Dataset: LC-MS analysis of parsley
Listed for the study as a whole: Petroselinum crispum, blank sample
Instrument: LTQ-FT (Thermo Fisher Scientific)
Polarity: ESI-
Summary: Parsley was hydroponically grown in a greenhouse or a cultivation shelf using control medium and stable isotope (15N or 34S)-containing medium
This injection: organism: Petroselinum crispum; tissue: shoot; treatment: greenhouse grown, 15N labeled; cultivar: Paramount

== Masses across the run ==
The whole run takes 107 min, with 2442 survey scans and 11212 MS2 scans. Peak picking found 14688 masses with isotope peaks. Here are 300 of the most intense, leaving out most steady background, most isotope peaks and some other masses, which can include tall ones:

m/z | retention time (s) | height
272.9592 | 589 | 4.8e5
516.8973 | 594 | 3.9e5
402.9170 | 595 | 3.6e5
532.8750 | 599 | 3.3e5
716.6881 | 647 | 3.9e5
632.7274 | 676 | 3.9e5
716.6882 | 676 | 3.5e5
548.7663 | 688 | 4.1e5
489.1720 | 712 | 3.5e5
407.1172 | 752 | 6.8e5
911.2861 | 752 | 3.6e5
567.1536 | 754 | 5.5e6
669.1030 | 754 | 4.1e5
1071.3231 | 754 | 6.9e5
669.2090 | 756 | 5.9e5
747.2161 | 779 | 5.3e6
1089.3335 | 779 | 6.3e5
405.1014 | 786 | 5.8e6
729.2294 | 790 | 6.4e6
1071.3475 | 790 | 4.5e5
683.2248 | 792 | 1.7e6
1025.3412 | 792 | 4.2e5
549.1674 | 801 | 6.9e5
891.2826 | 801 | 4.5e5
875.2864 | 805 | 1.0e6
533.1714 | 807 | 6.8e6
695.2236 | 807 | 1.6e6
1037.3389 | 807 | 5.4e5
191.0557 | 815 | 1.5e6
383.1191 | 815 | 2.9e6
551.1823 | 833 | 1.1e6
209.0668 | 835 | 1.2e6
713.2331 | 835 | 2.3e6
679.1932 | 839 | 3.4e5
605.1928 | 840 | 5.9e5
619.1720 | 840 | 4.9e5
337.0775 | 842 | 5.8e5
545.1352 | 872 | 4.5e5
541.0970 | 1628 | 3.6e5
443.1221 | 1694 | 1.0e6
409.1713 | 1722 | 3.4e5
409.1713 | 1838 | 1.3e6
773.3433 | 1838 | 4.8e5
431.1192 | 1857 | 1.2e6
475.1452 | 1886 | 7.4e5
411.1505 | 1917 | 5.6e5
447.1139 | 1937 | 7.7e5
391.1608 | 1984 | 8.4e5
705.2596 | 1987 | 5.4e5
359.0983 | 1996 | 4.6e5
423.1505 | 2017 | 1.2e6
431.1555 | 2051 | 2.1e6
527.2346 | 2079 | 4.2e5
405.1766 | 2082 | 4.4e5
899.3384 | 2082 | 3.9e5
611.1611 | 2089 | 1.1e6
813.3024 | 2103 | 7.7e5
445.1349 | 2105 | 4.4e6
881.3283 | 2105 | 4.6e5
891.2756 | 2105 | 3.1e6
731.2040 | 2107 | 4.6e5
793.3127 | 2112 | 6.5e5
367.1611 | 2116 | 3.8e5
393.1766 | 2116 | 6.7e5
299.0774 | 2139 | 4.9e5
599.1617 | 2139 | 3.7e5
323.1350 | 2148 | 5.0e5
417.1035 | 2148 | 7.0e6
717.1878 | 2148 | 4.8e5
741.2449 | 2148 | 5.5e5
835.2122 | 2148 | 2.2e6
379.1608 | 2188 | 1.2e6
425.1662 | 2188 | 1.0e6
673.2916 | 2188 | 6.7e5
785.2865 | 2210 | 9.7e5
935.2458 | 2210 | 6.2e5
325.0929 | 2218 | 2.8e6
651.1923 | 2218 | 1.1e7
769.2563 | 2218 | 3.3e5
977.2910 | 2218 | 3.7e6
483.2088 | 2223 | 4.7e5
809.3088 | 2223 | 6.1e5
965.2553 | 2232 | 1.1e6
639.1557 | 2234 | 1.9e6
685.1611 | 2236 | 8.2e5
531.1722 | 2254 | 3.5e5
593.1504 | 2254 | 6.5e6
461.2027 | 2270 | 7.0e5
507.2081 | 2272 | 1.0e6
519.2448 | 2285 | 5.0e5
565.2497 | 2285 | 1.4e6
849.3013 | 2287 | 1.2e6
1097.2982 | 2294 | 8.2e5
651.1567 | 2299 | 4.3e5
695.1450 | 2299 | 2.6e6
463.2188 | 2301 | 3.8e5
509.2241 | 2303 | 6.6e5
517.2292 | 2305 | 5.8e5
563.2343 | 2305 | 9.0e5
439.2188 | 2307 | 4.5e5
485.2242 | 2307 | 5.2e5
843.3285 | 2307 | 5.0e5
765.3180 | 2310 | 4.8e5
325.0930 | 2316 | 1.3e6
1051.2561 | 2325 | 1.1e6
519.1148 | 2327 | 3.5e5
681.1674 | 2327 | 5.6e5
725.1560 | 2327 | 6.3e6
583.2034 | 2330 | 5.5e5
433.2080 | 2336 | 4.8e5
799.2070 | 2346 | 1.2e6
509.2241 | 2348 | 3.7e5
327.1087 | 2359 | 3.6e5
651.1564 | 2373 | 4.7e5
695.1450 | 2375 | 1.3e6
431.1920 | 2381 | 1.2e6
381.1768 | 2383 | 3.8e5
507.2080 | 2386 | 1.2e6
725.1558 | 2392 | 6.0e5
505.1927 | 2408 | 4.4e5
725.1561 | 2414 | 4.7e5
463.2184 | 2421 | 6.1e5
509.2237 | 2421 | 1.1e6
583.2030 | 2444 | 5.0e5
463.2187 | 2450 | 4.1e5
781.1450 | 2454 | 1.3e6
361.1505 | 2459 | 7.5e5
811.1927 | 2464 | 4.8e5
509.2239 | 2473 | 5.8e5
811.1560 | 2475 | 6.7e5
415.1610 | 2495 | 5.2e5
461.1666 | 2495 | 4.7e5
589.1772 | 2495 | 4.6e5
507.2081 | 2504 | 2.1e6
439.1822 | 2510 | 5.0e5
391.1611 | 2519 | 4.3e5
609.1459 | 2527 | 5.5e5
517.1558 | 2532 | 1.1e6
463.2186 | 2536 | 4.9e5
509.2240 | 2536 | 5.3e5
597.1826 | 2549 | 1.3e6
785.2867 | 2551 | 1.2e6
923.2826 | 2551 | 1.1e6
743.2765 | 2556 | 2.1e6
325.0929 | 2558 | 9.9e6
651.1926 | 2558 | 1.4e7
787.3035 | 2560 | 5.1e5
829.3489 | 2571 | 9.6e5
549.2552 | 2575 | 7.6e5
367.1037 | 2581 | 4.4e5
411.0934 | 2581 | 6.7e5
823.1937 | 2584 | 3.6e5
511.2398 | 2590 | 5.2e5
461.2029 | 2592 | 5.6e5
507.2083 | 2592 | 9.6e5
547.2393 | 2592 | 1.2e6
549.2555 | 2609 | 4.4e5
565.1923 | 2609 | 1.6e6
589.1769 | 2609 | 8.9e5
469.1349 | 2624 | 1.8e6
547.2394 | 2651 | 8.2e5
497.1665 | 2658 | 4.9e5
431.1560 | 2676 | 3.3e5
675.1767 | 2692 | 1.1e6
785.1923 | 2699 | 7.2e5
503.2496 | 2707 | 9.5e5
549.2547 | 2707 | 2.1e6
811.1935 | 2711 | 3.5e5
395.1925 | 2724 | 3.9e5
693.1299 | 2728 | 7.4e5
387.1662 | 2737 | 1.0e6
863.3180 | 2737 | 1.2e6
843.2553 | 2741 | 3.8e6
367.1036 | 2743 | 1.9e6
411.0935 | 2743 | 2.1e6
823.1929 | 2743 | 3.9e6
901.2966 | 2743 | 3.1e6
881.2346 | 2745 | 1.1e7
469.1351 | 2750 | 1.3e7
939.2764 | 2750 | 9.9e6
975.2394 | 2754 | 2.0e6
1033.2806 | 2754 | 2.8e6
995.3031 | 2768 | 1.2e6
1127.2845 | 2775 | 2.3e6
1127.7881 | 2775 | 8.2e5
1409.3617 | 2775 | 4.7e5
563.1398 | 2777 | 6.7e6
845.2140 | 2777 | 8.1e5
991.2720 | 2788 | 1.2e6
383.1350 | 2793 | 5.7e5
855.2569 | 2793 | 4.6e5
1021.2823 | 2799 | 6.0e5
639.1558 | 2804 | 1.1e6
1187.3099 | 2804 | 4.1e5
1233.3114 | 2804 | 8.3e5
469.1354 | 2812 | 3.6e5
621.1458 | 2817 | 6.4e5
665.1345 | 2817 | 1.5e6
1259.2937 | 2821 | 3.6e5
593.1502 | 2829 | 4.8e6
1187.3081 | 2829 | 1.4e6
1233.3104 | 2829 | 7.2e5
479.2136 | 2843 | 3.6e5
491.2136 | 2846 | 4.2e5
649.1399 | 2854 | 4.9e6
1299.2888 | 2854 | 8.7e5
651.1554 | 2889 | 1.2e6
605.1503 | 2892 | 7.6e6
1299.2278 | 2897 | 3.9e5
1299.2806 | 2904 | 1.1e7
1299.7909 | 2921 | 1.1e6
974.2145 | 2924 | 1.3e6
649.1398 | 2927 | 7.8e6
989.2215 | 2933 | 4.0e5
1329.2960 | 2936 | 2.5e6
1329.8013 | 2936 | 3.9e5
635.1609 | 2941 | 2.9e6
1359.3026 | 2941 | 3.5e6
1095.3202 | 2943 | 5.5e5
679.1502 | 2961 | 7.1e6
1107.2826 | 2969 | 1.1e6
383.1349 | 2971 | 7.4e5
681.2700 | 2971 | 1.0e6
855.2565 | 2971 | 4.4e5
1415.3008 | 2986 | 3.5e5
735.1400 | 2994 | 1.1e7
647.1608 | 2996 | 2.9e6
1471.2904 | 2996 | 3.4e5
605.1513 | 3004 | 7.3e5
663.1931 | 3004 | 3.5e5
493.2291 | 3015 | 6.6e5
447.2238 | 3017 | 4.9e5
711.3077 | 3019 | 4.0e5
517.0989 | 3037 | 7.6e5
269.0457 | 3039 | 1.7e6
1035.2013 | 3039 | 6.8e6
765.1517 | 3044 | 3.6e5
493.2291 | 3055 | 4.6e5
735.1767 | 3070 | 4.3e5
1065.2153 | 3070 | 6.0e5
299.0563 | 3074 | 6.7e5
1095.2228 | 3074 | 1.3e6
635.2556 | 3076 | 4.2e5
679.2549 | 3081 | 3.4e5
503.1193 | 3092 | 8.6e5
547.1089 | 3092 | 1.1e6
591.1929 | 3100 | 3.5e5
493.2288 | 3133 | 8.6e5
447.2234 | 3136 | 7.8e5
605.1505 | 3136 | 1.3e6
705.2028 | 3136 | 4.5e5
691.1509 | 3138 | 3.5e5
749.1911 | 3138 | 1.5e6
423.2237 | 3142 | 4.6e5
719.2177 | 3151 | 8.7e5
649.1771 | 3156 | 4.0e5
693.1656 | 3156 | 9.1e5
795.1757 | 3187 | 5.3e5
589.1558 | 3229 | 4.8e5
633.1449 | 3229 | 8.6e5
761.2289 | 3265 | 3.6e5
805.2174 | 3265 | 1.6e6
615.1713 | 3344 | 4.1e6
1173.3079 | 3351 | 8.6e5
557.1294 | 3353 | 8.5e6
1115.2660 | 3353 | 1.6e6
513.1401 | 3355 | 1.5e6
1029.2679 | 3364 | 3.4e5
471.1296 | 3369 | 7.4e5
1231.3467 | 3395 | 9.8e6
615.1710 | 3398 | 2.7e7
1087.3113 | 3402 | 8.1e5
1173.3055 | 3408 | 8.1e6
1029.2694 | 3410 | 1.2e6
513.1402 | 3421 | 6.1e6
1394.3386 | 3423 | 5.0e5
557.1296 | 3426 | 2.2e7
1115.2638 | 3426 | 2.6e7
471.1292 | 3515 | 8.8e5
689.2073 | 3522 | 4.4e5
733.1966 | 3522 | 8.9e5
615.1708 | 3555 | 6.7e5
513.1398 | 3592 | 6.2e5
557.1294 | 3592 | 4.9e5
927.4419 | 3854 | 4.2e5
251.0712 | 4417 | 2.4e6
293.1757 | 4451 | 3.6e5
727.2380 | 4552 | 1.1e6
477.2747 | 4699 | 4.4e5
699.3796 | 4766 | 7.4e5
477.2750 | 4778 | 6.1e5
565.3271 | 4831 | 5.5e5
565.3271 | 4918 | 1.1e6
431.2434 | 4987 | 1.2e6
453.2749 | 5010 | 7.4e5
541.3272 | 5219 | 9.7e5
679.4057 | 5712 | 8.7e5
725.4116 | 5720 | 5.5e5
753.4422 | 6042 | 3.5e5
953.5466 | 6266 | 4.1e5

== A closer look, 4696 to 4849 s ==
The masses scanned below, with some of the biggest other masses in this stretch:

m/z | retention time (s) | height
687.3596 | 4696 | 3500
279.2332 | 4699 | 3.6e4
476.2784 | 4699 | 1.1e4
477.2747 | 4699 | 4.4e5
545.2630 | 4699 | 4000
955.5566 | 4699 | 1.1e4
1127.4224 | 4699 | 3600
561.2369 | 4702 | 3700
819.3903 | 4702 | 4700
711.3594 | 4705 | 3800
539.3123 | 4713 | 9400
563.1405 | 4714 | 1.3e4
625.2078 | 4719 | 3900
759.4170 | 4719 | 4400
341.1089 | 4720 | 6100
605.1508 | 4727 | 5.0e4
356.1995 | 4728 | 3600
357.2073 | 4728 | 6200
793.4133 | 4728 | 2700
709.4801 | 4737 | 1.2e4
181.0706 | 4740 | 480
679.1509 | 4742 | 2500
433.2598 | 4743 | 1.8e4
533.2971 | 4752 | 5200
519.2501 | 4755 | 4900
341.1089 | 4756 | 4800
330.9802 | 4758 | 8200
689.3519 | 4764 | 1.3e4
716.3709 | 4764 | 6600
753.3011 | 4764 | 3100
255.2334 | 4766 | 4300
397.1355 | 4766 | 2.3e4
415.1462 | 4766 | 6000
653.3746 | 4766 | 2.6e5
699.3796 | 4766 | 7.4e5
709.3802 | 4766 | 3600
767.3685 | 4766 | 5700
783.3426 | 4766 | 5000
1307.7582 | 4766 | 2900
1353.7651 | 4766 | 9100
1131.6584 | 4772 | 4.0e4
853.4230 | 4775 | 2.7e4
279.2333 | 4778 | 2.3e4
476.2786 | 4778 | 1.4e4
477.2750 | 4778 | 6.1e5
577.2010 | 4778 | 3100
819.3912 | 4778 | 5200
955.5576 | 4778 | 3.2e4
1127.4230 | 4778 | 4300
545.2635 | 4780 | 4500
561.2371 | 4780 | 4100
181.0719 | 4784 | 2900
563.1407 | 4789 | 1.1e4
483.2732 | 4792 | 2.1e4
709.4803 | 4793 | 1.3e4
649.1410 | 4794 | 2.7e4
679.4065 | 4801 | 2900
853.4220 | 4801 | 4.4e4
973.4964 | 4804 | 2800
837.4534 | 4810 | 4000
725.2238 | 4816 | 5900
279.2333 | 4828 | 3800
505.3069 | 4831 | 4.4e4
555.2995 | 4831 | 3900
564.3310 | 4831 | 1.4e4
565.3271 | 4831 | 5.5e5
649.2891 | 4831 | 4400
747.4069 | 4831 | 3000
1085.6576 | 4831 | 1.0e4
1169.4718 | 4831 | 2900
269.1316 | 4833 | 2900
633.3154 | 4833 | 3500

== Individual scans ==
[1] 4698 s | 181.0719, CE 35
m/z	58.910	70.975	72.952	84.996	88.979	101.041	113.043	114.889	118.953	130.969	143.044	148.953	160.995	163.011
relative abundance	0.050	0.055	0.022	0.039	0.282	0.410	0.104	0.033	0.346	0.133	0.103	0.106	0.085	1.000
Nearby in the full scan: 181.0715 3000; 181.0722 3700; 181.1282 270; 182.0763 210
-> Ion formula probably C6H13O6-. Some main peaks are unassigned, so the spectrum may be mixed.

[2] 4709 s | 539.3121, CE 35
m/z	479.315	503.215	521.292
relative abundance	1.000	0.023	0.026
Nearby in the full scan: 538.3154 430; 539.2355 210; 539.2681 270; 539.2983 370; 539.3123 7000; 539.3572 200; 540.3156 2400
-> Ion formula probably C31H43N2O6-. This scan alone may not settle the call.

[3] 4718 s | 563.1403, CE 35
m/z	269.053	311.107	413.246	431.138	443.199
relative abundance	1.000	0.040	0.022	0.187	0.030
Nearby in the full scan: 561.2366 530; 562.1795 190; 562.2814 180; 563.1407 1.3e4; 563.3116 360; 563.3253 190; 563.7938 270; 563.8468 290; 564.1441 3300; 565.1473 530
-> Ion formula probably C26H27O14-. This scan alone may not settle the call.

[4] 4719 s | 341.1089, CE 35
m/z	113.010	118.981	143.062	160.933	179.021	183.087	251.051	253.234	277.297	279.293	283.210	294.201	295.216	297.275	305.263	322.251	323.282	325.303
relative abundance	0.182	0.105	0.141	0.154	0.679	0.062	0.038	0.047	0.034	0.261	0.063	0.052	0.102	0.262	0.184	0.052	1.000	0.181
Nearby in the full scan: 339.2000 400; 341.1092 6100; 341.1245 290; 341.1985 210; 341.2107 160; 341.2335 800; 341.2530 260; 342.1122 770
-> Ion formula probably C12H21O11-. Some main peaks are unassigned, so the spectrum may be mixed.

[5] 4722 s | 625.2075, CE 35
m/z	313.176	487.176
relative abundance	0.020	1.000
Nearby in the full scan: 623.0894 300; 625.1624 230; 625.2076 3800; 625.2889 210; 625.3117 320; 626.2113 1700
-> Ranked ion formulas (unconfirmed): C36H33O10-, score 0.72. The first would be C36H34O10 as [M-H]-. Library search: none.

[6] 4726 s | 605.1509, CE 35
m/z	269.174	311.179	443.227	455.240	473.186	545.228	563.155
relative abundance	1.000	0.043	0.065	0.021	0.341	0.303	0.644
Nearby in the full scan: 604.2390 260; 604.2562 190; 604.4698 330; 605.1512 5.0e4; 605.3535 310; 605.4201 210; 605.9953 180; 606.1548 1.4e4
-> Ion formula probably C28H29O15-. This scan alone may not settle the call.

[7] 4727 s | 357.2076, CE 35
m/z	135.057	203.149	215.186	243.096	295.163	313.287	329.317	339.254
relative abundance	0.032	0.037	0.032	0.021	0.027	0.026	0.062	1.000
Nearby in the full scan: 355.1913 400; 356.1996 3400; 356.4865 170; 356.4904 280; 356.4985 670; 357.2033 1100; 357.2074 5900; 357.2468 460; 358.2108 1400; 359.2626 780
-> Ion formula probably C22H29O4-. This scan alone may not settle the call. Some main peaks are unassigned, so the spectrum may be mixed.

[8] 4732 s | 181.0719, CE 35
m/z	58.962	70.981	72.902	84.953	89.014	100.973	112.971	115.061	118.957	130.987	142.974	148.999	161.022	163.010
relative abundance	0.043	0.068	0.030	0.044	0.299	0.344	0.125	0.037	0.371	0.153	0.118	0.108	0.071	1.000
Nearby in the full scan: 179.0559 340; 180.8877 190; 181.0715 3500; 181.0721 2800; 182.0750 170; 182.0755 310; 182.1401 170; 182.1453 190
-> Ion formula probably C6H13O6-. This scan alone may not settle the call. Some main peaks are unassigned, so the spectrum may be mixed.

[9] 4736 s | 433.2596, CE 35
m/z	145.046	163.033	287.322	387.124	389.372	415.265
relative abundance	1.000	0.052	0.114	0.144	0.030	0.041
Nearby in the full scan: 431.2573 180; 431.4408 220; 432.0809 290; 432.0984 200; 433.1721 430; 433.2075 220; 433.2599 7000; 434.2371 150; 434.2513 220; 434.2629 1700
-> Ion formula probably C25H37O6-. This scan alone may not settle the call. Some main peaks are unassigned, so the spectrum may be mixed.

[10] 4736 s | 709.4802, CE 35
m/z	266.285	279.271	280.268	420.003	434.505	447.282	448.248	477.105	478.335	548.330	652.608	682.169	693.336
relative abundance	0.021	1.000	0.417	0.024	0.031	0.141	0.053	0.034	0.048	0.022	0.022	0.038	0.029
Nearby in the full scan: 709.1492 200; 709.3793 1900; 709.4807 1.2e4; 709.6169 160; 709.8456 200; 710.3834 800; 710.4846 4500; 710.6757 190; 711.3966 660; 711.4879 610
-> Ion formula probably C40H70O8P-. This scan alone may not settle the call.

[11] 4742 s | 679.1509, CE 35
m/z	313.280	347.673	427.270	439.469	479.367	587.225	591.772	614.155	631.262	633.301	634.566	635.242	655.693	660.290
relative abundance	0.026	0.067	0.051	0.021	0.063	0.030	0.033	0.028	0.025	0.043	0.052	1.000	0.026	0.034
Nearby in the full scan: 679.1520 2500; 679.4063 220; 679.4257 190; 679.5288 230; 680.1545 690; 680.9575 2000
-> Ion formula probably C30H31O18-. Some main peaks are unassigned, so the spectrum may be mixed.

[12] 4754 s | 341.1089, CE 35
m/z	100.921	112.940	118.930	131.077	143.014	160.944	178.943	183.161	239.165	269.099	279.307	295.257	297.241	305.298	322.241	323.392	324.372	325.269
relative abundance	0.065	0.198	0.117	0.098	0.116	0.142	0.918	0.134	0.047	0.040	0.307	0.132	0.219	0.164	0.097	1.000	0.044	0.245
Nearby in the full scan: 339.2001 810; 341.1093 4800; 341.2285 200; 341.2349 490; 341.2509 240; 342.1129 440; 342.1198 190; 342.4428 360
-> Ion formula probably C12H21O11-. Some main peaks are unassigned, so the spectrum may be mixed.

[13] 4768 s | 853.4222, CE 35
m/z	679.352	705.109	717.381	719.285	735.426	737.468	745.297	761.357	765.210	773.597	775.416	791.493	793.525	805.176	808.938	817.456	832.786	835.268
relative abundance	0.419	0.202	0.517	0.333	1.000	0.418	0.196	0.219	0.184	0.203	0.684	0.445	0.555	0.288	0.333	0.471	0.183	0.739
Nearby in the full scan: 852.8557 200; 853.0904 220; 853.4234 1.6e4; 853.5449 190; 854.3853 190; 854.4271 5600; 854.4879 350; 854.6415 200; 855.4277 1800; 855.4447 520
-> Ion formula probably C43H65O17-. Some main peaks are unassigned, so the spectrum may be mixed.

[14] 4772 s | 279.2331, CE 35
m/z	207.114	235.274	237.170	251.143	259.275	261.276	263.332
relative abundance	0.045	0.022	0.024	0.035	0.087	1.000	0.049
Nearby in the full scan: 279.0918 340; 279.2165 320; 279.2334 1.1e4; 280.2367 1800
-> Ion formula probably C18H31O2-. Possibly formed in the source. Some main peaks are unassigned, so the spectrum may be mixed.

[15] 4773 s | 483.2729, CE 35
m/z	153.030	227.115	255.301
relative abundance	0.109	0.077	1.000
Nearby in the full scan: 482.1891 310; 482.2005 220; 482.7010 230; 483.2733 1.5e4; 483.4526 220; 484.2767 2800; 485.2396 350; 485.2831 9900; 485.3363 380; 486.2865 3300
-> Ion formula probably C22H44O9P-. This scan alone may not settle the call. Some main peaks are unassigned, so the spectrum may be mixed.

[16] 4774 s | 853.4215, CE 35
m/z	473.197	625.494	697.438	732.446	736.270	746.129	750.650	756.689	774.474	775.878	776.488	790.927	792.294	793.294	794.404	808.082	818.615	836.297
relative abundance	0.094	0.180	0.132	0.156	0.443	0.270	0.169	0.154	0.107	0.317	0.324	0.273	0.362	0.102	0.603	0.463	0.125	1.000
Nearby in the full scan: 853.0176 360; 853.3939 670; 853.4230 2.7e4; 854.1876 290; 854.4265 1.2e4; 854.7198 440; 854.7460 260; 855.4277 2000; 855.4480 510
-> Ion formula probably C43H65O17-. Some main peaks are unassigned, so the spectrum may be mixed.

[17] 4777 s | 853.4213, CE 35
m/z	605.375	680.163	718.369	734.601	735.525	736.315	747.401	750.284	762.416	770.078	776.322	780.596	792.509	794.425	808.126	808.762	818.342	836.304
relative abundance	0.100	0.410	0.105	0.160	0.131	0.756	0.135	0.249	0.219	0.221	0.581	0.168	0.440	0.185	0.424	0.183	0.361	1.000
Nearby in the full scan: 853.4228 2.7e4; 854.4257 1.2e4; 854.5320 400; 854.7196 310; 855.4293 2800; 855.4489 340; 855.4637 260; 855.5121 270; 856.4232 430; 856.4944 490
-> Ion formula probably C43H65O17-. Some main peaks are unassigned, so the spectrum may be mixed.

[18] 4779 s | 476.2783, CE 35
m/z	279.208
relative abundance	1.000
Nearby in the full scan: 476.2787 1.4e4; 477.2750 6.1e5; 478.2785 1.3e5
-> Likely the lipid LPE 18:2 (C23H44NO7P, [M-H]-). (p = 0.71).
Peak formulas, by exact mass:
279.208 C14H32O3P-

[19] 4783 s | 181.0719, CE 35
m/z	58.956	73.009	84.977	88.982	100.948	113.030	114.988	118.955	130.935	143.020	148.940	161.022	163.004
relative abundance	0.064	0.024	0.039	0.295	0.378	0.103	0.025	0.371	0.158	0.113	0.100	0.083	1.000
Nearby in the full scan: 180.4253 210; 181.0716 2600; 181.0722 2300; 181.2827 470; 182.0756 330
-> Ion formula probably C6H13O6-. This scan alone may not settle the call. Some main peaks are unassigned, so the spectrum may be mixed. The spectrum may be mixed.

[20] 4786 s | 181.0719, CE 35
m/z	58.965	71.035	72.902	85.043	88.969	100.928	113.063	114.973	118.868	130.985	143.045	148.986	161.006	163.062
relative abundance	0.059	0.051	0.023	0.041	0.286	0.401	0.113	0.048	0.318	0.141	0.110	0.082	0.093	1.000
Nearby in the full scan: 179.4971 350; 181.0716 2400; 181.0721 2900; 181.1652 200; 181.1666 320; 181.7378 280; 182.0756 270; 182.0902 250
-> Likely formula C6H14O6 ([M-H]-, ion C6H13O6-). Some main peaks are unassigned, so the spectrum may be mixed. The spectrum may be mixed.

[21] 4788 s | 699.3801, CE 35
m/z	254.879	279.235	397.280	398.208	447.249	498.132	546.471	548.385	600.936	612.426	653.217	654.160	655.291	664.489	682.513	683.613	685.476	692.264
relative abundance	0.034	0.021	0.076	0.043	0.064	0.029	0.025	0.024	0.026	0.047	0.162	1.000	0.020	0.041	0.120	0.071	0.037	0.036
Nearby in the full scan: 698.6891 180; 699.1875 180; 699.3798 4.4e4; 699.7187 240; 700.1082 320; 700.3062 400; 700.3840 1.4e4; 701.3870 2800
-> Ion formula probably C32H59O16-. Some main peaks are unassigned, so the spectrum may be mixed.

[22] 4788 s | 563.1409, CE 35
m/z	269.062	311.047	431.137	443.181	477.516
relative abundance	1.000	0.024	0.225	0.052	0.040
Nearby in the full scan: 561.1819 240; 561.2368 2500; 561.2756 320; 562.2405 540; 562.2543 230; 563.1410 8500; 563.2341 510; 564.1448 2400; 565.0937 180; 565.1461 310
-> Ranked ion formulas (unconfirmed): C18H33N2O14P2-, score 0.34. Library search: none.

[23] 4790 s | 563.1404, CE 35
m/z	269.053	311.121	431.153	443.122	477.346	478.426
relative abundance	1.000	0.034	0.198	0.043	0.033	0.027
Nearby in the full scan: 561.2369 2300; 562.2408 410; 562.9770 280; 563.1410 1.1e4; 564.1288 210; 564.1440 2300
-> Ion formula probably C26H27O14-. This scan alone may not settle the call.

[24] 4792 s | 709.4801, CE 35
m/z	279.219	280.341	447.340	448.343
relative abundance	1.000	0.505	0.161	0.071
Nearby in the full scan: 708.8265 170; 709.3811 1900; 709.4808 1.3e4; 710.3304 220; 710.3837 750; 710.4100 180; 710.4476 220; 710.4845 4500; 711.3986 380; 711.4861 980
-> Ion formula probably C40H70O8P-. This scan alone may not settle the call.

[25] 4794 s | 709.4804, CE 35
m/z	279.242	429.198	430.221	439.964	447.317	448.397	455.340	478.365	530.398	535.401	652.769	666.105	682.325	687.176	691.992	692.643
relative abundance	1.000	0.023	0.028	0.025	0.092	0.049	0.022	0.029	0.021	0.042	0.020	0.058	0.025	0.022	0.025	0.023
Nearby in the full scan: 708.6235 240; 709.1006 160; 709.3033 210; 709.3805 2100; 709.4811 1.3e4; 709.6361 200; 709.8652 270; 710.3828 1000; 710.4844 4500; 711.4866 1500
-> Ion formula probably C40H70O8P-. This scan alone may not settle the call. Some main peaks are unassigned, so the spectrum may be mixed.

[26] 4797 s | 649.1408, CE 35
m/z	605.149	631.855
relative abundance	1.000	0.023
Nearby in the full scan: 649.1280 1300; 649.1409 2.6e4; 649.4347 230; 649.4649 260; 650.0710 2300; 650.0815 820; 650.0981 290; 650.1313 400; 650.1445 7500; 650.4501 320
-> Precursor loses CO2 to 605.149. Ranked ion formulas (unconfirmed): C21H35N2O17P2-, score 0.25. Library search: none.

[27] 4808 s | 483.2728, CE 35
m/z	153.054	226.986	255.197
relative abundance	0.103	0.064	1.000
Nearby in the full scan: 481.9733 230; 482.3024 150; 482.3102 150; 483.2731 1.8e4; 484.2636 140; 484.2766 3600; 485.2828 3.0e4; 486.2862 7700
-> Tentatively the lipid LPG 16:0 (C22H45O9P, [M-H]-). This scan alone may not settle the call. (p = 0.66).
Peak formulas, by exact mass:
255.197 C15H27O3-

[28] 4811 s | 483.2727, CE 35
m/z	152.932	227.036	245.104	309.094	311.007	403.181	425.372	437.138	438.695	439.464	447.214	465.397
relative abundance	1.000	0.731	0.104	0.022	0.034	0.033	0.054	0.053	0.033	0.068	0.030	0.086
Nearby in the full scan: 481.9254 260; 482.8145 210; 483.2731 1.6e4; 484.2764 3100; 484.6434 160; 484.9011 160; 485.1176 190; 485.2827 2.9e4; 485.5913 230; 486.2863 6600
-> Ion formula probably C22H44O9P-. Some main peaks are unassigned, so the spectrum may be mixed.

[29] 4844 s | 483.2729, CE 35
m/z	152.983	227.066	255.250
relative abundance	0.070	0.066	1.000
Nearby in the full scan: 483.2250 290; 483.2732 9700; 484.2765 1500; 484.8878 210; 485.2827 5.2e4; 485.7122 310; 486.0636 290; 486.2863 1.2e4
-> Composition C22H44O9P-; not identified further. This scan alone may not settle the call. Some main peaks are unassigned, so the spectrum may be mixed.

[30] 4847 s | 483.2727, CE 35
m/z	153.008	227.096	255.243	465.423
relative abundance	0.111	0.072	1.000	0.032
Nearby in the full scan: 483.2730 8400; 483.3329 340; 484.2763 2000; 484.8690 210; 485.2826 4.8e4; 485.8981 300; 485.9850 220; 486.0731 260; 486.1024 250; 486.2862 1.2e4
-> Ion formula probably C22H44O9P-. This scan alone may not settle the call. Some main peaks are unassigned, so the spectrum may be mixed.

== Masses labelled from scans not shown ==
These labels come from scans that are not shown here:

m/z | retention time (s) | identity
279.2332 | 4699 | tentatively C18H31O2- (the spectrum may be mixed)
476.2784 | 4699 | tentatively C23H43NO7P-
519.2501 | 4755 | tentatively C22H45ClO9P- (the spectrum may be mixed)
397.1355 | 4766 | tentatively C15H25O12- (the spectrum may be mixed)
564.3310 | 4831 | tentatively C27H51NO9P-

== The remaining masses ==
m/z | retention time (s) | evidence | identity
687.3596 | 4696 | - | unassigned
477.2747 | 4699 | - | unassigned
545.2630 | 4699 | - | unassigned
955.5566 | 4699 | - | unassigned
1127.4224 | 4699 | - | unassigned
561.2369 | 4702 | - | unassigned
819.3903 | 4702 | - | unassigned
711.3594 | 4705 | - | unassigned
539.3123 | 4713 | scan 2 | tentatively C31H43N2O6-
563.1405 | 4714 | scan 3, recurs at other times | tentatively C26H27O14- (perhaps background, or a peak's tail)
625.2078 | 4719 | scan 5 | unassigned
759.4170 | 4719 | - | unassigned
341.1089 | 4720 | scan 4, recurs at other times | tentatively C12H21O11- (the spectrum may be mixed) (perhaps background, or a peak's tail)
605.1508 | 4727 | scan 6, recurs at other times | tentatively C28H29O15- (perhaps background, or a peak's tail)
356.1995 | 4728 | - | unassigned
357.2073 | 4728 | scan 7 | tentatively C22H29O4- (the spectrum may be mixed)
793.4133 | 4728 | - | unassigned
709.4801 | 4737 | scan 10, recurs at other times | tentatively C40H70O8P- (perhaps background, or a peak's tail)
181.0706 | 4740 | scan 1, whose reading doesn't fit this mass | unassigned
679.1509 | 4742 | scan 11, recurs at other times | tentatively C30H31O18- (the spectrum may be mixed) (perhaps background, or a peak's tail)
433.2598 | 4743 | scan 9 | tentatively C25H37O6- (the spectrum may be mixed)
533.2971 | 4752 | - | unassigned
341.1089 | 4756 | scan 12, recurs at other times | tentatively C12H21O11- (the spectrum may be mixed) (perhaps background, or a peak's tail)
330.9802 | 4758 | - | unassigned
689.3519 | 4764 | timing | probably [M+Cl]- of the molecule that gives 699.3796 (tentatively C31H58O14)
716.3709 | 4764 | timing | probably [M+NO3]- of the molecule that gives 699.3796 (tentatively C31H58O14)
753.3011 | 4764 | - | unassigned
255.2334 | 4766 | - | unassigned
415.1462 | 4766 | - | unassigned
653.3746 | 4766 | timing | probably [M-H]- of the molecule that gives 699.3796 (tentatively C31H58O14)
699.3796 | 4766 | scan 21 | tentatively C32H59O16- (the spectrum may be mixed), which with 653.3746, 689.3519, 716.3709, 767.3685 and 1307.7582 fits [M+HCOO]- of C31H58O14
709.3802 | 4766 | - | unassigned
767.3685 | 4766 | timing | probably [M+HCOO+HCOONa]- of the molecule that gives 699.3796 (tentatively C31H58O14)
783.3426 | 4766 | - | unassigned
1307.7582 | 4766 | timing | probably [2M-H]- of the molecule that gives 699.3796 (tentatively C31H58O14)
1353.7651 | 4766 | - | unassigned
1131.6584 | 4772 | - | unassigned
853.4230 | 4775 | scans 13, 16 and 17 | tentatively C43H65O17- (the spectrum may be mixed)
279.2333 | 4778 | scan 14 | tentatively C18H31O2- (the spectrum may be mixed)
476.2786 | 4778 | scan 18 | likely LPE 18:2, C23H44NO7P [M-H]-
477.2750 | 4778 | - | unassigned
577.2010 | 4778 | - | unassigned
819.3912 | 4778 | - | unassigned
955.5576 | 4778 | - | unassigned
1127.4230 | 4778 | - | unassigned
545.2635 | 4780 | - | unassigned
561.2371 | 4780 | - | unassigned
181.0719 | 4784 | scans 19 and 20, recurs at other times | probably C6H14O6 [M-H]- (the spectrum may be mixed) (perhaps background, or a peak's tail)
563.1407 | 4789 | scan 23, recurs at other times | tentatively C26H27O14- (perhaps background, or a peak's tail)
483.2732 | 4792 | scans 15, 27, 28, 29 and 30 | tentatively LPG 16:0, C22H45O9P [M-H]-
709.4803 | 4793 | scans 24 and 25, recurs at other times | tentatively C40H70O8P- (perhaps background, or a peak's tail)
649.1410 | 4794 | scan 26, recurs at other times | unassigned (perhaps background, or a peak's tail)
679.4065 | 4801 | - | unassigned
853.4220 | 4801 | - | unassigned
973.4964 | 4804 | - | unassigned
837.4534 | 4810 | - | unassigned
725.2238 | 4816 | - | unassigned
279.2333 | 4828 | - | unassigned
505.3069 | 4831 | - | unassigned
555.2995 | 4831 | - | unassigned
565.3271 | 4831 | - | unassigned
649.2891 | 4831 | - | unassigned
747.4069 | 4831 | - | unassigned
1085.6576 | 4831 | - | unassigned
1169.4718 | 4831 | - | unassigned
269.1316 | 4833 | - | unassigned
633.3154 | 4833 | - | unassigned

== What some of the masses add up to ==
- At 4766 s, 6 masses probably come from one molecule, C31H58O14: 699.3796 [M+HCOO]-, 653.3746 [M-H]-, 689.3519 [M+Cl]-, 716.3709 [M+NO3]-, 767.3685 [M+HCOO+HCOONa]- and 1307.7582 [2M-H]-.